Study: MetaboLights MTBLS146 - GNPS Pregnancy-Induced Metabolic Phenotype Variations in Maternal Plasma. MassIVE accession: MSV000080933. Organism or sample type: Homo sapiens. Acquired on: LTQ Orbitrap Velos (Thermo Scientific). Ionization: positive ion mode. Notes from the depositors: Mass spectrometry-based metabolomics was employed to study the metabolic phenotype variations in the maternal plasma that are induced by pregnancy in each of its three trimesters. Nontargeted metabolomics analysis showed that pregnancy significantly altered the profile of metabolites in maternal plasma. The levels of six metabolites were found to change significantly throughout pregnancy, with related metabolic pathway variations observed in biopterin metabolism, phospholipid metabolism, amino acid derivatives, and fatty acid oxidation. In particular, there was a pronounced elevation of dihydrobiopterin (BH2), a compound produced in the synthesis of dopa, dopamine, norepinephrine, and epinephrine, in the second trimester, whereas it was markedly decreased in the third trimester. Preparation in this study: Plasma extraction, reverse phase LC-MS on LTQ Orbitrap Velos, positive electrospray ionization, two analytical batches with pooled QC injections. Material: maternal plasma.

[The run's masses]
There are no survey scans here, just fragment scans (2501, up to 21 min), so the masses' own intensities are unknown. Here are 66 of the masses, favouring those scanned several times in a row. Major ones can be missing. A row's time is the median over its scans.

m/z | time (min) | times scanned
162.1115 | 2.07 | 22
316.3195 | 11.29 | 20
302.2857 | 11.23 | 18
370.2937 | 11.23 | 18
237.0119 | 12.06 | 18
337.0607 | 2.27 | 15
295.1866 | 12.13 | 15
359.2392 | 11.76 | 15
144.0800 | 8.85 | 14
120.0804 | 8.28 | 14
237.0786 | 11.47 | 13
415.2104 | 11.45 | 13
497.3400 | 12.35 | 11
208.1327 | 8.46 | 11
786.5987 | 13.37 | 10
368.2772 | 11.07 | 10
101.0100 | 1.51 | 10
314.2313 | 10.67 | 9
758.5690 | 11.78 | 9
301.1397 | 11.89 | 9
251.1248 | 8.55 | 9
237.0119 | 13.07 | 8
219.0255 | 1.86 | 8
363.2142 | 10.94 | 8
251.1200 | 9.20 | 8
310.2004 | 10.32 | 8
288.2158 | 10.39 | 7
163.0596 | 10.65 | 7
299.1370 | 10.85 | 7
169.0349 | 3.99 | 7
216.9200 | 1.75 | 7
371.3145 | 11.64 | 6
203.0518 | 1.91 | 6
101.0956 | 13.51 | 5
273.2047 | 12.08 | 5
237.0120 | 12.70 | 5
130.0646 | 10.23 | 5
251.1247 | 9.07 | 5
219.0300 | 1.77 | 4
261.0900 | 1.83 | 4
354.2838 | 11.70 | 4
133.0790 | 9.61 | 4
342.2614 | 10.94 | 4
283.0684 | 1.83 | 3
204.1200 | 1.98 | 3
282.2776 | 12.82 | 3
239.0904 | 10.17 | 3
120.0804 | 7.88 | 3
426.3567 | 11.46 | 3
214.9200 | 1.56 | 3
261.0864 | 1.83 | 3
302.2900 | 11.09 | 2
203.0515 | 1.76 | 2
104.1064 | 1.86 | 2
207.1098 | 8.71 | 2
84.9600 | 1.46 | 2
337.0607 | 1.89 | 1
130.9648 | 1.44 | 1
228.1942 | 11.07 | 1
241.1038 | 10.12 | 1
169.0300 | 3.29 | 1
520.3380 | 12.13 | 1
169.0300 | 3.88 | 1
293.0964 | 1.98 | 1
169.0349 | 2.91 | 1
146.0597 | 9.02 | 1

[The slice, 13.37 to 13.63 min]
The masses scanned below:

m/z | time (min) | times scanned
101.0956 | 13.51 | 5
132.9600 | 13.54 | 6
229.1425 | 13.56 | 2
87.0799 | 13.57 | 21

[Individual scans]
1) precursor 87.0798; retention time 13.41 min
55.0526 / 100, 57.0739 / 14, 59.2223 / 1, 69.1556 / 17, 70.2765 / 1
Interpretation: Best ion formula, uncertain: C5H11O+. A better scan would help confirm this. Much of the strong signal is not assigned to this ion.

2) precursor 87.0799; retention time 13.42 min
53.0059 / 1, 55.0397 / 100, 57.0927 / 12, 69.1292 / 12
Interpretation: The ion is C5H11O+. A better scan would help confirm this. Much of the strong signal is not assigned to this ion.

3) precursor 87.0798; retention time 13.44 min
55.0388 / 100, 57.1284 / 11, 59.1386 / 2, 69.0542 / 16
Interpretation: Best ion formula, uncertain: C5H11O+. A better scan would help confirm this. Much of the strong signal is not assigned to this ion.

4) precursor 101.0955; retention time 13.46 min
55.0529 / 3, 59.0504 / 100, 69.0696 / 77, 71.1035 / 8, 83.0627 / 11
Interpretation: Likely formula C6H12O ([M+H]+, ion C6H13O+). Confidence 0.84. Likely class: Organooxygen compounds.
Peak formulas, by exact mass:
- m/z 59.0504 C3H7O+ loss of C3H6
- m/z 69.0696 C5H9+ loss of CH4O

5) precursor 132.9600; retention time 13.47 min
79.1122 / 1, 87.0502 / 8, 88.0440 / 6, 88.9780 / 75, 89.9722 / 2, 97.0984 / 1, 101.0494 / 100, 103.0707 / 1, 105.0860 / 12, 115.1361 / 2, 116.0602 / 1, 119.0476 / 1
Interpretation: Reads as inorganic or metal-containing ion. A better scan would help confirm this. Confidence 0.78.

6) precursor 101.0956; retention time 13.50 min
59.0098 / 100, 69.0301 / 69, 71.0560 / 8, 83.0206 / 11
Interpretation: Best ion formula, uncertain: C6H13O+. Much of the strong signal is not assigned to this ion.

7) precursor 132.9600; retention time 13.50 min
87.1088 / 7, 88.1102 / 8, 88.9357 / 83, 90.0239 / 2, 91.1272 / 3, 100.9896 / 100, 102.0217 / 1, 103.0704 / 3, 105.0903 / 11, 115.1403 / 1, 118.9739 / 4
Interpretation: Reads as inorganic or metal-containing ion. A better scan would help confirm this. Confidence 0.78.

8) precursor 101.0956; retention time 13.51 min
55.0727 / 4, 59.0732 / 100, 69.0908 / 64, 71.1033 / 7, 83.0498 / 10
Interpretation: Best ion formula, uncertain: C6H13O+. Much of the strong signal is not assigned to this ion.

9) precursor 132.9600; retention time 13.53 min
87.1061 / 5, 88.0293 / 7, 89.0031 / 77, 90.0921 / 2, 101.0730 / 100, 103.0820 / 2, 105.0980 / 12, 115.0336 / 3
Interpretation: Reads as inorganic or metal-containing ion. A better scan would help confirm this. Confidence 0.78.

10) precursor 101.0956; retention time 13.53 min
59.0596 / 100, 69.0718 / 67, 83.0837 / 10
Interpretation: Best ion formula, uncertain: C6H13O+. Much of the strong signal is not assigned to this ion.

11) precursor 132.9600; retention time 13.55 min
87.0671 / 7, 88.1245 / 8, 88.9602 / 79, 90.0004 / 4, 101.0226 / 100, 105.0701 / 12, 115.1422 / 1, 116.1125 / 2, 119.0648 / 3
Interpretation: Reads as inorganic or metal-containing ion. A better scan would help confirm this. Confidence 0.78.

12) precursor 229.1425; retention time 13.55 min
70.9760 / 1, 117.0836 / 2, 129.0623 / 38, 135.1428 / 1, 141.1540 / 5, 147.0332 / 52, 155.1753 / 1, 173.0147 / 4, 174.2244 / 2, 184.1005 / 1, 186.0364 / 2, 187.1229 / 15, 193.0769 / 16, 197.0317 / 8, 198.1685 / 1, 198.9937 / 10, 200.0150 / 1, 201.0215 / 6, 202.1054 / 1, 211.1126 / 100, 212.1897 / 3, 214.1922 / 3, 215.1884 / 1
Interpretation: Best ion formula, uncertain: C12H21O4+. A better scan would help confirm this. Much of the strong signal is not assigned to this ion.

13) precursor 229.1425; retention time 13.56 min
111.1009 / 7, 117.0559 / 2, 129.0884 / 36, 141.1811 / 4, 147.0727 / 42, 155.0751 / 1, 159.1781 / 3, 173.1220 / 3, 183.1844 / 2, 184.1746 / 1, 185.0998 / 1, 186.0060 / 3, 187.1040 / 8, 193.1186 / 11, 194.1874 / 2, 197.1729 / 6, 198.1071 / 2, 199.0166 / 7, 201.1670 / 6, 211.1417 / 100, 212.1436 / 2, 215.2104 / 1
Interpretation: Best ion formula, uncertain: C12H21O4+. A better scan would help confirm this. Much of the strong signal is not assigned to this ion.

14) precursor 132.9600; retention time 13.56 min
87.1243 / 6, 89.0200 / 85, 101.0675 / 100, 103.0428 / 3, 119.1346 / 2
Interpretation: Reads as inorganic or metal-containing ion. A better scan would help confirm this. Confidence 0.78.

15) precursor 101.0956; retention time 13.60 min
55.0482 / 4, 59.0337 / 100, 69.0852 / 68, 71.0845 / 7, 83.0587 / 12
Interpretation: The ion is C6H13O+. A better scan would help confirm this. Much of the strong signal is not assigned to this ion.

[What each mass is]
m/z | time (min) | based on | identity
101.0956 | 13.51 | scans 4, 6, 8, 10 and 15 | probably C6H12O [M+H]+
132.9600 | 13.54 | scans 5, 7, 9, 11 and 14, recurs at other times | probably an inorganic or metal-containing ion (perhaps background, or a peak's tail)
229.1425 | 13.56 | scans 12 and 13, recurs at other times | tentatively C12H21O4+ (the spectrum may be mixed) (perhaps background, or a peak's tail)
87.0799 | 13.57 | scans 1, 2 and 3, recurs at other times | tentatively C5H11O+ (the spectrum may be mixed) (perhaps background, or a peak's tail)